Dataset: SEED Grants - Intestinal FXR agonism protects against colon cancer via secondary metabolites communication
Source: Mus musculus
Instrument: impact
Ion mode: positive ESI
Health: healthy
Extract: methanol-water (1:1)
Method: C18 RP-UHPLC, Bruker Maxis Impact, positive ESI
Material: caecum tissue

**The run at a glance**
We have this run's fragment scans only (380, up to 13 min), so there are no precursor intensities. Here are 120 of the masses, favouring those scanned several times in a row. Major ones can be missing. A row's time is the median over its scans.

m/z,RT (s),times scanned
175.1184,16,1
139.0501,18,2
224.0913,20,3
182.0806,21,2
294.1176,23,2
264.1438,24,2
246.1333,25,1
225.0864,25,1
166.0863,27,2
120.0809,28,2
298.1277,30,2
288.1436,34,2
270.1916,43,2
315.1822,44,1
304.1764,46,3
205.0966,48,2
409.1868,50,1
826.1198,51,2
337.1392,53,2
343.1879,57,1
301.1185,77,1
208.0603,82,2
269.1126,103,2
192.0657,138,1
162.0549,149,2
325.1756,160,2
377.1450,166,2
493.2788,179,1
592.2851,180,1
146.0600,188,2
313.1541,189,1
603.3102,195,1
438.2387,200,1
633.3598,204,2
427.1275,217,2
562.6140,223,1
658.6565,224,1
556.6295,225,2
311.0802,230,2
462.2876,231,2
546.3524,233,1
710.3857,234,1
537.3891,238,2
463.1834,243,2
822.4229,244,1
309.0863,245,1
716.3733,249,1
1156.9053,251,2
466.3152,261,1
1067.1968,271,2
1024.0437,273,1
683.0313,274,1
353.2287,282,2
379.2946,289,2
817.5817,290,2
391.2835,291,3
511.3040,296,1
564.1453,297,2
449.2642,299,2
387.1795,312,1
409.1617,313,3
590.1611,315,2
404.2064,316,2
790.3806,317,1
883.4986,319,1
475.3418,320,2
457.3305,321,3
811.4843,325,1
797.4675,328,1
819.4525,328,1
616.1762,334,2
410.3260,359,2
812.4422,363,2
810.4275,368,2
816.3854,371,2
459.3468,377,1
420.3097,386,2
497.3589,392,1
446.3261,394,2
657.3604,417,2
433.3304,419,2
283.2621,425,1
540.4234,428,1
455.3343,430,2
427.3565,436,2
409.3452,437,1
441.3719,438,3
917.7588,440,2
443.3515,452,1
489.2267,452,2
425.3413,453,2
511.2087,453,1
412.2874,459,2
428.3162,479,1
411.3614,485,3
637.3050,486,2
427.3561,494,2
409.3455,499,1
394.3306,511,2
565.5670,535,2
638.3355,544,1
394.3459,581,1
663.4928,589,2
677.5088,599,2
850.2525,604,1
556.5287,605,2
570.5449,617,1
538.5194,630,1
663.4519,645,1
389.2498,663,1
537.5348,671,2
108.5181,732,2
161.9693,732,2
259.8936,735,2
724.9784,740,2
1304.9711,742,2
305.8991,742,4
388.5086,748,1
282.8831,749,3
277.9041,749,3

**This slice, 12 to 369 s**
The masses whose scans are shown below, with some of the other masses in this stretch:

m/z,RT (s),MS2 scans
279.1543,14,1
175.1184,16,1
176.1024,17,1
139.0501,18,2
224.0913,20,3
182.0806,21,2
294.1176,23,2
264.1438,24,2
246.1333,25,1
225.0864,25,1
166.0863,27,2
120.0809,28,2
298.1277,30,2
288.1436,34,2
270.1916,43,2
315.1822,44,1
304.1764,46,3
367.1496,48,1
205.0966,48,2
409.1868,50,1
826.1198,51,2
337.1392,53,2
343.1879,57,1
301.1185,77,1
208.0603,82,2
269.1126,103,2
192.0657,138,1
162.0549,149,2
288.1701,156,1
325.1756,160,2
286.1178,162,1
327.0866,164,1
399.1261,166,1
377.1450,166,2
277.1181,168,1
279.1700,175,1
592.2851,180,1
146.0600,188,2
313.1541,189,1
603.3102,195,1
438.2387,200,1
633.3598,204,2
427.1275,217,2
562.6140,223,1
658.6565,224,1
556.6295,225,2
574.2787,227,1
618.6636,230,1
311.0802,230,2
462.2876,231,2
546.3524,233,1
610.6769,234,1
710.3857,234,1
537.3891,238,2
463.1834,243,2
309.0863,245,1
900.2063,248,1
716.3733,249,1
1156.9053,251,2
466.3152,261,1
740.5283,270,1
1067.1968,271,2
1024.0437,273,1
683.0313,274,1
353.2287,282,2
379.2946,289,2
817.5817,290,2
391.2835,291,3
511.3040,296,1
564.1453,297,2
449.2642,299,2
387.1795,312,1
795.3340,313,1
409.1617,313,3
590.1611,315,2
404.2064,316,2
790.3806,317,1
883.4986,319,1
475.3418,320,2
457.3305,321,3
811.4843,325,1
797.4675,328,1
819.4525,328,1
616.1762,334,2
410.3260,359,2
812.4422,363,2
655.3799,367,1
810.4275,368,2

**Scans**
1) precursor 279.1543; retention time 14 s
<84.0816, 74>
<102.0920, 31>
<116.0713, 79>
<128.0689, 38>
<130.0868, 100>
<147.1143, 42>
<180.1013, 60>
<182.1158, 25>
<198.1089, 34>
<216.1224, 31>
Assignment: Ion C11H23N2O6+, likely [M+H]+ of C11H22N2O6; structure open. (p = 0.82). Likely class: Carboxylic acids and derivatives. A better scan would help confirm this.
Candidates for C11H22N2O6 [M+H]+, with the chance of each: NC(CCCCNCC(=O)C(O)C(O)CO)C(=O)O: 32% | NC(CCCCNCC1(O)OCC(O)C1O)C(=O)O: 24% | something else: 44%
Assigned peaks: 84.0816: C5H10N+ | 102.0920: C5H12NO+ | 116.0713: C5H10NO2+ | 130.0868: C6H12NO2+ | 180.1013: C10H14NO2+ | 216.1224: C10H18NO4+ loss of CH5NO2

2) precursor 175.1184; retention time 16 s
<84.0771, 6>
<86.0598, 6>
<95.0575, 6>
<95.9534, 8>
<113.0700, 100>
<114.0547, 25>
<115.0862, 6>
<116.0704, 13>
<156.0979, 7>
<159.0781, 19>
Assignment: [M+H]+ of C6H14N4O2; best candidate, uncertain: Arginine, NC(N)=NCCCC(N)C(=O)O. A better scan would help confirm this. (p = 0.54).
Candidates for C6H14N4O2 [M+H]+, with the chance of each: Arginine, NC(N)=NCCCC(N)C(=O)O: 54% | 3-amino-5-(diaminomethylideneamino)pentanoic acid, N=C(N)NCCC(N)CC(=O)O: 6% | something else: 40%
Assigned peaks: 86.0598: C4H8NO+ loss of C2H7N3O | 113.0700: C5H9N2O+ loss of CH6N2O | 114.0547: C5H8NO2+ loss of CH7N3 | 115.0862: C5H11N2O+ loss of CH4N2O | 116.0704: C5H10NO2+ loss of CH5N3

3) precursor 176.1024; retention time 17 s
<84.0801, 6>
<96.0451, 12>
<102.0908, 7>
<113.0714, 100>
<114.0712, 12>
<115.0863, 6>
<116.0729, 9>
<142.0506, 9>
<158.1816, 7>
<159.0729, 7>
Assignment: Likely Citrulline, NC(=O)NCCCC(N)C(=O)O (C6H13N3O3, [M+H]+). (p = 0.87). Likely class: Carboxylic acids and derivatives. A better scan would help confirm this.
Candidates for C6H13N3O3 [M+H]+, with the chance of each: Citrulline, NC(=O)NCCCC(N)C(=O)O: 87% | something else: 13%
Assigned peaks: 84.0801: C5H10N+ loss of CH4N2O3 | 96.0451: C5H6NO+ | 102.0908: C5H12NO+ loss of CH2N2O2 | 113.0714: C5H9N2O+ loss of CH5NO2 | 115.0863: C5H11N2O+ loss of CH3NO2

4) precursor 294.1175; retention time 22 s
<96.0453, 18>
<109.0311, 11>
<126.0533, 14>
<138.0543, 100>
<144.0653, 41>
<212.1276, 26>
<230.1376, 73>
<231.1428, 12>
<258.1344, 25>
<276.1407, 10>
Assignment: [M+H]+ of C11H19NO8; probably N-Acetylmuramic Acid, CC(=O)NC1C(O)OC(CO)C(O)C1OC(C)C(=O)O or a near isomer.

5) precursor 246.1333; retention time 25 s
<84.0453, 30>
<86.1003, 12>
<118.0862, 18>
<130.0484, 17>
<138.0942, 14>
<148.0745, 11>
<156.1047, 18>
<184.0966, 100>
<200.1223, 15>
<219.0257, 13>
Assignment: Ion C11H20NO5+, likely [M+H]+ of C11H19NO5; structure open.

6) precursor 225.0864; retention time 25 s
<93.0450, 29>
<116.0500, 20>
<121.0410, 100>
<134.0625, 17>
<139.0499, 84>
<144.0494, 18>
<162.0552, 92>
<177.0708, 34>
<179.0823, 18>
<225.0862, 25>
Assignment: Ion C10H13N2O4+, likely [M+H]+ of C10H12N2O4; structure open. (p = 0.94).
Candidates for C10H12N2O4 [M+H]+, with the chance of each: O=C(O)CCCOC(=O)C=Cc1c[nH]cn1 (in silico): 12% | something else: 88%
Assigned peaks: 93.0450: C5H5N2+ | 116.0500: C8H6N+ | 139.0499: C6H7N2O2+ loss of C4H6O2 | 162.0552: C9H8NO2+ loss of CH5NO2 | 225.0862: C10H13N2O4+ precursor

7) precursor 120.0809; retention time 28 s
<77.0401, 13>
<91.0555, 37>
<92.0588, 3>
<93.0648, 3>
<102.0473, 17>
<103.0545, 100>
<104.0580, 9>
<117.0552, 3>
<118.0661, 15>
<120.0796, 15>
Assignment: Composition C8H10N+; not identified further. A better scan would help confirm this. (p = 0.95).
Assigned peaks: 102.0473: C8H6+• | 103.0545: C8H7+ loss of NH3 | 120.0796: C8H10N+ precursor

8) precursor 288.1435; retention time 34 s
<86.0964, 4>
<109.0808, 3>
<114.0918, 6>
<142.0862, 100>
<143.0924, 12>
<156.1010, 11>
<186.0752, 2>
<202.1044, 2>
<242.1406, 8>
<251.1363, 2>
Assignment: Ion formula probably C13H22NO6+. A better scan would help confirm this. (p = 0.77).
Assigned peaks: 86.0964: C5H12N+ | 114.0918: C6H12NO+ | 142.0862: C7H12NO2+ | 156.1010: C8H14NO2+

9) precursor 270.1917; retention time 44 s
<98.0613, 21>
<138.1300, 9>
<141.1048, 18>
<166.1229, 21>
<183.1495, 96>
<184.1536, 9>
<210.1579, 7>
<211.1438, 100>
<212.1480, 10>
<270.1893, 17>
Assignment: Ion C12H24N5O2+, likely [M+H]+ of C12H23N5O2; structure open. A better scan would help confirm this. (p = 0.71).
Candidates for C12H23N5O2 [M+H]+, with the chance of each: cyclo(L-Leu-Arg), CC(C)CC1NC(=O)C(CCCNC(=N)N)NC1=O: 25% | CCC(C)C1NC(=O)C(CCCNC(=N)N)NC1=O (in silico): 3% | something else: 72%
Assigned peaks: 166.1229: C10H16NO+ | 183.1495: C10H19N2O+ loss of C2H5N3O | 211.1438: C11H19N2O2+ loss of CH5N3 | 270.1893: C12H24N5O2+ precursor

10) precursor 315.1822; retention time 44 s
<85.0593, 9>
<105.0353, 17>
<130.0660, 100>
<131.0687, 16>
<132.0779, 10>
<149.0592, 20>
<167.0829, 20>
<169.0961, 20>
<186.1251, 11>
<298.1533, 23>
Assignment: Ion formula probably C17H23N4O2+. A better scan would help confirm this.

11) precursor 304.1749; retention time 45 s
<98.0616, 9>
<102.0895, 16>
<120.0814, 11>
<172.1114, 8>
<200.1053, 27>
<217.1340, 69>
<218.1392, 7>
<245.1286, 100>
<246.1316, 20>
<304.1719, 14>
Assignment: [M+H]+ of C15H21N5O2; probably N=C(N)NCCCC1NC(=O)C(Cc2ccccc2)NC1=O or a near isomer. (p = 0.74). Likely class: Carboxylic acids and derivatives.
Assigned peaks: 120.0814: C8H10N+ | 172.1114: C12H14N+ | 200.1053: C11H12N4+• | 217.1340: C13H17N2O+ loss of C2H5N3O | 245.1286: C14H17N2O2+ loss of CH5N3

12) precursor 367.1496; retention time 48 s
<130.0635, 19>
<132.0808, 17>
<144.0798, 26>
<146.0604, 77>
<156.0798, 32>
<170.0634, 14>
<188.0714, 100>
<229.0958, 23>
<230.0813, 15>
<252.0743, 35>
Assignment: [M+H]+ of C17H22N2O7; a weak lead is 1-beta-D-Glucopyranosyl-L-tryptophan, NC(Cc1cn(C2OC(CO)C(O)C(O)C2O)c2ccccc12)C(=O)O or something close to it. (p = 0.64).
Candidates for C17H22N2O7 [M+H]+, with the chance of each: 1-beta-D-Glucopyranosyl-L-tryptophan, NC(Cc1cn(C2OC(CO)C(O)C(O)C2O)c2ccccc12)C(=O)O: 47% | something else: 53%
Assigned peaks: 132.0808: C9H10N+ | 144.0798: C10H10N+ | 146.0604: C9H8NO+ | 156.0798: C11H10N+ | 188.0714: C11H10NO2+ | 230.0813: C13H12NO3+ | 252.0743: C11H12N2O5+•

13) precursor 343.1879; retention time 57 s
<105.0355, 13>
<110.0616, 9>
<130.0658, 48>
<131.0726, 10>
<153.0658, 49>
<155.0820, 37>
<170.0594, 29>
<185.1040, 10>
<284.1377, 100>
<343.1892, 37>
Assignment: Ion formula probably C17H23N6O2+. A better scan would help confirm this. (p = 0.70).
Assigned peaks: 130.0658: C9H8N+ | 153.0658: C7H9N2O2+ | 155.0820: C7H11N2O2+ | 170.0594: C11H8NO+ | 185.1040: C7H13N4O2+ | 284.1377: C14H16N6O+• | 343.1892: C17H23N6O2+ precursor

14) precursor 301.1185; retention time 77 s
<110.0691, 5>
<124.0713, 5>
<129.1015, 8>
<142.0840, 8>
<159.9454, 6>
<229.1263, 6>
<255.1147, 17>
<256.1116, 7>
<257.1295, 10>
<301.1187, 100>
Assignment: Ion formula probably C16H17N2O4+. A better scan would help confirm this.

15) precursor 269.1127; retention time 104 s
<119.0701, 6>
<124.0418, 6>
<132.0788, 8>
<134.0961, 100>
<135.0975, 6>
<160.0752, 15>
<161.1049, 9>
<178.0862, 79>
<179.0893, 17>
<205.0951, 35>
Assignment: Ion C12H17N2O5+, likely [M+H]+ of C12H16N2O5; structure open. (p = 0.90). Likely class: Carboxylic acids and derivatives.
Candidates for C12H16N2O5 [M+H]+, with the chance of each: NC(CCCCn1c(C=O)ccc1C(=O)O)C(=O)O (in silico): 19% | something else: 81%
Assigned peaks: 119.0701: C5H11O3+ | 134.0961: C9H12N+ | 160.0752: C10H10NO+ | 178.0862: C10H12NO2+ loss of C2H5NO3

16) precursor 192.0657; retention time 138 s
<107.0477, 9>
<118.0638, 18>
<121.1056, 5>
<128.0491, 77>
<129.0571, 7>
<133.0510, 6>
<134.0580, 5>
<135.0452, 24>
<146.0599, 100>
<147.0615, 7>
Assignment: Likely (2-oxo-2,3-dihydro-1H-indol-3-yl)acetic acid, O=C(O)CC1C(O)=Nc2ccccc21 (C10H9NO3, [M+H]+). (p = 0.80). Likely class: Indoles and derivatives. A better scan would help confirm this.
Candidates for C10H9NO3 [M+H]+, with the chance of each: (2-oxo-2,3-dihydro-1H-indol-3-yl)acetic acid, O=C(O)CC1C(O)=Nc2ccccc21: 80% | something else: 20%
Assigned peaks: 128.0491: C9H6N+ loss of CH2O2 + H2O | 146.0599: C9H8NO+ loss of CH2O2

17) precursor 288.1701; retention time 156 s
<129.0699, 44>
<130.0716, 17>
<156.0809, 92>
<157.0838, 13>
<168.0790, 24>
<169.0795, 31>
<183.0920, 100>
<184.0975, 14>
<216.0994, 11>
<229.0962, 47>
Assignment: Ion C16H22N3O2+, likely [M+H]+ of C16H21N3O2; structure open. A better scan would help confirm this. (p = 0.73).
Assigned peaks: 129.0699: C10H9+ | 156.0809: C11H10N+ | 183.0920: C12H11N2+ | 229.0962: C13H13N2O2+ loss of C3H9N

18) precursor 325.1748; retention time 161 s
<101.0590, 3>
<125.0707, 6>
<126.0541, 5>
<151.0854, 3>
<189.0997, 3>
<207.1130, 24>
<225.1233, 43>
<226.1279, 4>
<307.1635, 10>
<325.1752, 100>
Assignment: Ion C16H25N2O5+, likely [M+H]+ of C16H24N2O5; structure open. A better scan would help confirm this. (p = 0.74).
Assigned peaks: 101.0590: C5H9O2+ | 125.0707: C6H9N2O+ | 126.0541: C6H8NO2+ | 151.0854: C8H11N2O+ | 207.1130: C11H15N2O2+ | 225.1233: C11H17N2O3+ | 325.1752: C16H25N2O5+ precursor

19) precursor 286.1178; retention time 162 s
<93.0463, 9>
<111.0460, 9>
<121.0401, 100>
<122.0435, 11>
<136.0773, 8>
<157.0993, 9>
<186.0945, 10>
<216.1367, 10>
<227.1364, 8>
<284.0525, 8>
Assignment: Ion C15H16N3O3+, likely [M+H]+ of C15H15N3O3; structure open. (p = 0.84).
Candidates for C15H15N3O3 [M+H]+, with the chance of each: verazide, COc1ccc(C=NNC(=O)c2ccncc2)cc1OC: 11% | something else: 89%
Assigned peaks: 121.0401: C6H5N2O+

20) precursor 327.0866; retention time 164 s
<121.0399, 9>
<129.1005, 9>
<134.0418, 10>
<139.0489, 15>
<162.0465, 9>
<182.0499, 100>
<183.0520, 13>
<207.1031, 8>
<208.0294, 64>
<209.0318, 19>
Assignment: [M+H]+ of C11H14N6O4S; a weak lead is CSc1nc(NC(=O)NC(C(=O)O)C(C)O)c2[nH]cnc2n1 or something close to it. (p = 0.50).
Candidates for C11H14N6O4S [M+H]+, with the chance of each: CSc1nc(NC(=O)NC(C(=O)O)C(C)O)c2[nH]cnc2n1: 40% | something else: 60%
Assigned peaks: 121.0399: C6H5N2O+ | 182.0499: C6H8N5S+ | 208.0294: C7H6N5OS+

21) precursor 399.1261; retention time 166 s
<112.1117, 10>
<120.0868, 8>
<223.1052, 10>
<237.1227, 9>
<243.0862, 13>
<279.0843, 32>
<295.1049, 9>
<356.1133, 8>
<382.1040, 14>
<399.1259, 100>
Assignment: [M+Na]+ of C17H20N4O6; best candidate, uncertain: Riboflavin, Cc1cc2nc3c(=O)[nH]c(=O)nc-3n(CC(O)C(O)C(O)CO)c2cc1C. A better scan would help confirm this. (p = 0.54).
Candidates for C17H20N4O6 [M+Na]+, with the chance of each: Riboflavin, Cc1cc2nc3c(=O)[nH]c(=O)nc-3n(CC(O)C(O)C(O)CO)c2cc1C: 54% | something else: 46%
Assigned peaks: 112.1117: C7H14N+ | 223.1052: C9H16N2NaO3+ | 237.1227: C12H17N2O3+ | 243.0862: C11H15O6+ | 295.1049: C15H16N2NaO3+ | 399.1259: C17H20N4NaO6+ precursor

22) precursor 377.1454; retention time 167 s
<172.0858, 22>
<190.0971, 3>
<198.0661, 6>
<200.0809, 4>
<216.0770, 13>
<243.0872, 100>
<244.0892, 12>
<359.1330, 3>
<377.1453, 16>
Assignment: Comes out with scan 21, and the two masses fit one molecule, C17H20N4O6, as [M+Na]+ there and [M+H]+ here. C17H20N4O6, seen as [M+H]+. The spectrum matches Riboflavin, Cc1cc2nc3c(=O)[nH]c(=O)nc-3n(CC(O)C(O)C(O)CO)c2cc1C (MSI level 2). Belongs to Organoheterocyclic compounds / Pteridines and derivatives.
Assigned peaks: 172.0858: C10H10N3+ | 198.0661: C11H8N3O+ | 200.0809: C11H10N3O+ | 243.0872: C12H11N4O2+ | 377.1453: C17H21N4O6+ precursor

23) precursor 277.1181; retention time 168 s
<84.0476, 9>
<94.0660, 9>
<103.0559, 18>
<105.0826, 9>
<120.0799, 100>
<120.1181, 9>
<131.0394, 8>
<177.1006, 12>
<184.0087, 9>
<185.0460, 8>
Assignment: Ion C14H17N2O4+, likely [M+H]+ of C14H16N2O4; structure open. (p = 0.84). Likely class: Carboxylic acids and derivatives.
Assigned peaks: 94.0660: C6H8N+ | 120.0799: C8H10N+

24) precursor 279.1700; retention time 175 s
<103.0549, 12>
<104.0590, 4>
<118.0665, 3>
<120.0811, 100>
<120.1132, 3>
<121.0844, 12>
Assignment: C15H22N2O3, seen as [M+H]+. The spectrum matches Phenylalanylisoleucine, CCC(C)C(NC(=O)C(N)Cc1ccccc1)C(=O)O (MSI level 2). Ambiguous: H-Phe-Leu-OH (CC(C)CC(NC(=O)C(N)Cc1ccccc1)C(=O)O) fits too. (Organic acids and derivatives / Carboxylic acids and derivatives).
Assigned peaks: 103.0549: C8H7+ | 120.0811: C8H10N+

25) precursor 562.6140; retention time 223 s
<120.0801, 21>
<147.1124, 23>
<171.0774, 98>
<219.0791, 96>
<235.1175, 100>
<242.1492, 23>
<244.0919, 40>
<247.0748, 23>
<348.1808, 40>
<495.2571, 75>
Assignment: Small ions: 147.1124 C6H15N2O2+, 120.0801 C8H10N+. Often a marker: 120.0801 (phenylalanine immonium); isomers are possible. No confident formula. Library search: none.

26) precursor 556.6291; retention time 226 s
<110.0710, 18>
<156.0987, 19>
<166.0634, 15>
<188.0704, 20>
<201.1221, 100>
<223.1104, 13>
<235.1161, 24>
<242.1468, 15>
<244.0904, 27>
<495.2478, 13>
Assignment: Small ions: 110.0710 C5H8N3+. Often a marker: 110.0710 (histidine immonium); isomers are possible. No confident formula. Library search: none.

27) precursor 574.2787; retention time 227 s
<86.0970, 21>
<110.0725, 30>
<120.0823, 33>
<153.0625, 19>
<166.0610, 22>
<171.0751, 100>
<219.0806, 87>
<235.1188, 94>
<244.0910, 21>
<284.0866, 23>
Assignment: Small ions: 86.0970 C5H12N+. Often a marker: 86.0970 (leucine or isoleucine immonium); isomers are possible. No confident formula. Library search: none.

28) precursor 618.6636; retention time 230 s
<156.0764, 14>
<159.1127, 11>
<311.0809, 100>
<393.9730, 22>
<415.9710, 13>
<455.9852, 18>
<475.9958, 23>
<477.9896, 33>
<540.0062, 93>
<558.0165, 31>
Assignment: Small ions: 159.1127 C7H15N2O2+, 156.0764 C6H10N3O2+. No confident formula. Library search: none.

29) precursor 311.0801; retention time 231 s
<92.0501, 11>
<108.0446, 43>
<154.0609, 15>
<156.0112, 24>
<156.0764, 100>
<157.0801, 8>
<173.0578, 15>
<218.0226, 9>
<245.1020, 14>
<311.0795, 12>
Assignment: Composition C12H15N4O4S+; not identified further. (p = 1.00).
Assigned peaks: 92.0501: C6H6N+ | 108.0446: C6H6NO+ | 154.0609: C6H8N3O2+ | 156.0112: C6H6NO2S+ | 156.0764: C6H10N3O2+ | 173.0578: C9H7N3O+• | 218.0226: C6H8N3O4S+ loss of C6H7N | 245.1020: C12H13N4O2+ loss of H2O2S | 311.0795: C12H15N4O4S+ precursor

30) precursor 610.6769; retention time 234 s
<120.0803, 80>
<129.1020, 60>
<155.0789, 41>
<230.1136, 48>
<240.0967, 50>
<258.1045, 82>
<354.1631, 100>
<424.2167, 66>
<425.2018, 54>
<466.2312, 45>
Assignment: Small ions: 129.1020 C6H13N2O+, 120.0803 C8H10N+. Often a marker: 120.0803 (phenylalanine immonium); isomers are possible. No confident formula. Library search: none.

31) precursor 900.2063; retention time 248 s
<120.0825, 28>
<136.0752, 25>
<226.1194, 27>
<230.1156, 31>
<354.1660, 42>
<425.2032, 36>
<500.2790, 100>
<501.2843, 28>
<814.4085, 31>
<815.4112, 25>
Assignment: Small ions: 136.0752 C8H10NO+. Often a marker: 136.0752 (tyrosine immonium); isomers are possible. No confident formula. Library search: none.

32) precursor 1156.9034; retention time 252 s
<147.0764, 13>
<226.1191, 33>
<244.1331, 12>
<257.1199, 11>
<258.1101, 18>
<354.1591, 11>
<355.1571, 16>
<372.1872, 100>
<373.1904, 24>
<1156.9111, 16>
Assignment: Small ions: 147.0764 C5H11N2O3+. No confident formula. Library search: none.

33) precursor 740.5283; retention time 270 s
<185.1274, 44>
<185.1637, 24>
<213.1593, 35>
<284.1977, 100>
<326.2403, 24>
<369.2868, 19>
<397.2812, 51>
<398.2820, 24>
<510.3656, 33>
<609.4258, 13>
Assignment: Ion C37H70N7O8+, likely [M+H]+ of C37H69N7O8; structure open. (p = 0.93). Likely class: Carboxylic acids and derivatives.
Assigned peaks: 185.1274: C9H17N2O2+ | 185.1637: C10H21N2O+ | 213.1593: C11H21N2O2+ | 326.2403: C12H32N5O5+ | 397.2812: C20H37N4O4+ | 609.4258: C35H55N5O4+•

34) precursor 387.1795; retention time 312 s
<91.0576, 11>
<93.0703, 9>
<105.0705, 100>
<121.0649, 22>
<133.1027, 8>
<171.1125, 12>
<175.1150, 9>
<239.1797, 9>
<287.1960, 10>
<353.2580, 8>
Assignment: [M+H]+ of C22H26O6; a weak lead is Cc1ccc(C2OC3COC(c4ccc(C)cc4)OC3C(C(O)CO)O2)cc1 or something close to it. (p = 0.50).
Candidates for C22H26O6 [M+H]+, with the chance of each: Cc1ccc(C2OC3COC(c4ccc(C)cc4)OC3C(C(O)CO)O2)cc1: 40% | Cc1cccc(C2OC3COC(c4cccc(C)c4)OC3C(C(O)CO)O2)c1: 12% | Cc1ccc(C2OC3COC(c4ccccc4C)OC3C(C(O)CO)O2)cc1: 6% | Cc1ccccc1C1OC2COC(c3ccccc3C)OC2C(C(O)CO)O1: 3% | something else: 39%
Assigned peaks: 93.0703: C7H9+ | 105.0705: C8H9+ | 121.0649: C8H9O+ | 239.1797: C18H23+

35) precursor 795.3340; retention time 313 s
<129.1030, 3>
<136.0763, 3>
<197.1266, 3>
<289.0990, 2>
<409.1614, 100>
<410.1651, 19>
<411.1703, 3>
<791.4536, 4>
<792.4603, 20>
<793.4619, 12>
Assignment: Appears at about the same time as scan 34, and together they fit one molecule, C22H26O6, as [M+H]+ there and [2M+Na]+ here. The ion is then C44H52NaO12+.
Assigned peaks: 409.1614: C22H26NaO6+

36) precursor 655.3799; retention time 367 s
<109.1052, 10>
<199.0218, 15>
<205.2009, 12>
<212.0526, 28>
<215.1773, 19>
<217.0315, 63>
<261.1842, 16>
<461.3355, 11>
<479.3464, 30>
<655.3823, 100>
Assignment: Composition C36H56NaO9+; not identified further. (p = 0.96).
Candidates for C36H56O9 [M+Na]+, with the chance of each: Calenduloside E, CC1(C)CCC2(C(=O)O)CCC3(C)C(=CCC4C5(C)CCC(OC6OC(C(=O)O)C(O)C(O)C6O)C(C)(C)C5CCC43C)C2C1: 7% | CC1CCC2(C(=O)O)CCC3(C)C4=CCC5C(C)(C)C(OC6OC(C(=O)O)C(O)C(O)C6O)CCC5(C)C4CCC3(C)C2C1C: 4% | something else: 89%
Assigned peaks: 199.0218: C6H8NaO6+ | 217.0315: C6H10NaO7+ | 261.1842: C17H25O2+ | 655.3823: C36H56NaO9+ precursor

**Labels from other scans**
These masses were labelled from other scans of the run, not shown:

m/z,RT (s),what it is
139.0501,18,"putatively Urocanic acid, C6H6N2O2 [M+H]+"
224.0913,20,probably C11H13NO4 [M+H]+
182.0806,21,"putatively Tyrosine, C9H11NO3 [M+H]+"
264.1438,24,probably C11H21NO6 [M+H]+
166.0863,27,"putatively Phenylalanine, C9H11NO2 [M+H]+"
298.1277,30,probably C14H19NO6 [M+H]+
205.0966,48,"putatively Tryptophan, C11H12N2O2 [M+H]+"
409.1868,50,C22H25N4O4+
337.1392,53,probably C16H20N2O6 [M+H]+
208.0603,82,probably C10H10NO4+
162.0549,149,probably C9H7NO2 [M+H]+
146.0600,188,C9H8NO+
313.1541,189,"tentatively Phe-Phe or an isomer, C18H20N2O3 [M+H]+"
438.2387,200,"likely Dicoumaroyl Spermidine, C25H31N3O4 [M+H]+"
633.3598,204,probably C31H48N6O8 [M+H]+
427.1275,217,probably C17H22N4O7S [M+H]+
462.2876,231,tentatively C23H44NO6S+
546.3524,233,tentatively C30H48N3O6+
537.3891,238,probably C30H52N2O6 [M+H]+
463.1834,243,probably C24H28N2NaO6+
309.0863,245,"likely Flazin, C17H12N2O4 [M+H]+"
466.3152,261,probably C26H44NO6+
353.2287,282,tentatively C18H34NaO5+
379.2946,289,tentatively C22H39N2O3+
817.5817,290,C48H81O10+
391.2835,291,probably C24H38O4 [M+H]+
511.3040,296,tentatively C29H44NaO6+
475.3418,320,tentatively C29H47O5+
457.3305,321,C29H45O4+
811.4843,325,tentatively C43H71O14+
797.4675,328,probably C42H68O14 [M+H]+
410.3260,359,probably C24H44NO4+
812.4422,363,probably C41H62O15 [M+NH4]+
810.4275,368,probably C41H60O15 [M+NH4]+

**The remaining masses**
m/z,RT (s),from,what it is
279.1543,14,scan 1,probably C11H22N2O6 [M+H]+
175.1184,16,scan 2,"tentatively Arginine, C6H14N4O2 [M+H]+"
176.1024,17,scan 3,"likely Citrulline, C6H13N3O3 [M+H]+"
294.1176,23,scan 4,"likely N-Acetylmuramic Acid or an isomer, C11H19NO8 [M+H]+"
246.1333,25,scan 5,probably C11H19NO5 [M+H]+
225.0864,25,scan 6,probably C10H12N2O4 [M+H]+
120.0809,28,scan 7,probably C8H10N+
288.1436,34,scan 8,tentatively C13H22NO6+
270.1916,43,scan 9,probably C12H23N5O2 [M+H]+
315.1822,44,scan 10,tentatively C17H23N4O2+
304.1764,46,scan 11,"likely N=C(N)NCCCC1NC(=O)C(Cc2ccccc2)NC1=O or an isomer, C15H21N5O2 [M+H]+"
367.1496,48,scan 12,"tentatively 1-beta-D-Glucopyranosyl-L-tryptophan or an isomer, C17H22N2O7 [M+H]+"
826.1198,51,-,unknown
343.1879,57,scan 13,tentatively C17H23N6O2+
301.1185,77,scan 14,tentatively C16H17N2O4+
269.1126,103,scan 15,probably C12H16N2O5 [M+H]+
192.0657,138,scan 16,"likely (2-oxo-2,3-dihydro-1H-indol-3-yl)acetic acid, C10H9NO3 [M+H]+"
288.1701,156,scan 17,probably C16H21N3O2 [M+H]+
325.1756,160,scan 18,probably C16H24N2O5 [M+H]+
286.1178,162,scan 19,probably C15H15N3O3 [M+H]+
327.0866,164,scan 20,"tentatively CSc1nc(NC(=O)NC(C(=O)O)C(C)O)c2[nH]cnc2n1 or an isomer, C11H14N6O4S [M+H]+"
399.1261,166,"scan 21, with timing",probably [M+Na]+ of the molecule that gives 377.1450 (putatively Riboflavin)
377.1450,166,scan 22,"putatively Riboflavin, C17H20N4O6 [M+H]+"
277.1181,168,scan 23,probably C14H16N2O4 [M+H]+
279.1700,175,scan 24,"putatively Phenylalanylisoleucine or an isomer, C15H22N2O3 [M+H]+"
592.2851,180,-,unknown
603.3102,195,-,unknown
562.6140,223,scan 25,unknown
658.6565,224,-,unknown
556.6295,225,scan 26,unknown
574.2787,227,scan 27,unknown
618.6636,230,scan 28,unknown
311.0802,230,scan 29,C12H15N4O4S+
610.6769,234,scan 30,unknown
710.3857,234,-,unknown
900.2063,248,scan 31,unknown
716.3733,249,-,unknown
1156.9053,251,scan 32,unknown
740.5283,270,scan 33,probably C37H69N7O8 [M+H]+
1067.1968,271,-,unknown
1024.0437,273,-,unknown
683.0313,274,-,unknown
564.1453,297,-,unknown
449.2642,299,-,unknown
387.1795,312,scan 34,"tentatively Cc1ccc(C2OC3COC(c4ccc(C)cc4)OC3C(C(O)CO)O2)cc1 or an isomer, C22H26O6 [M+H]+"
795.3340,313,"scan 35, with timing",probably [2M+Na]+ of the molecule that gives 387.1795 (C22H26O6)
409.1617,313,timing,probably [M+Na]+ of the molecule that gives 387.1795 (C22H26O6)
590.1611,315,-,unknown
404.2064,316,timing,probably [M+NH4]+ of the molecule that gives 387.1795 (C22H26O6)
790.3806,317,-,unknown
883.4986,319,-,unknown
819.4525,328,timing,probably [M+Na]+ of the molecule that gives 797.4675 (C42H68O14)
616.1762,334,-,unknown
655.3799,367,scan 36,C36H56NaO9+

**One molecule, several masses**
- At 166 s, 2 masses probably come from one molecule, putatively Riboflavin (C17H20N4O6): 377.1450 [M+H]+ and 399.1261 [M+Na]+.
- At 312 s, 4 masses probably come from one molecule, tentatively Cc1ccc(C2OC3COC(c4ccc(C)cc4)OC3C(C(O)CO)O2)cc1 or an isomer (C22H26O6): 387.1795 [M+H]+, 409.1617 [M+Na]+, 404.2064 [M+NH4]+ and 795.3340 [2M+Na]+.
- At 328 s, 2 masses probably come from one molecule, C42H68O14: 797.4675 [M+H]+ and 819.4525 [M+Na]+.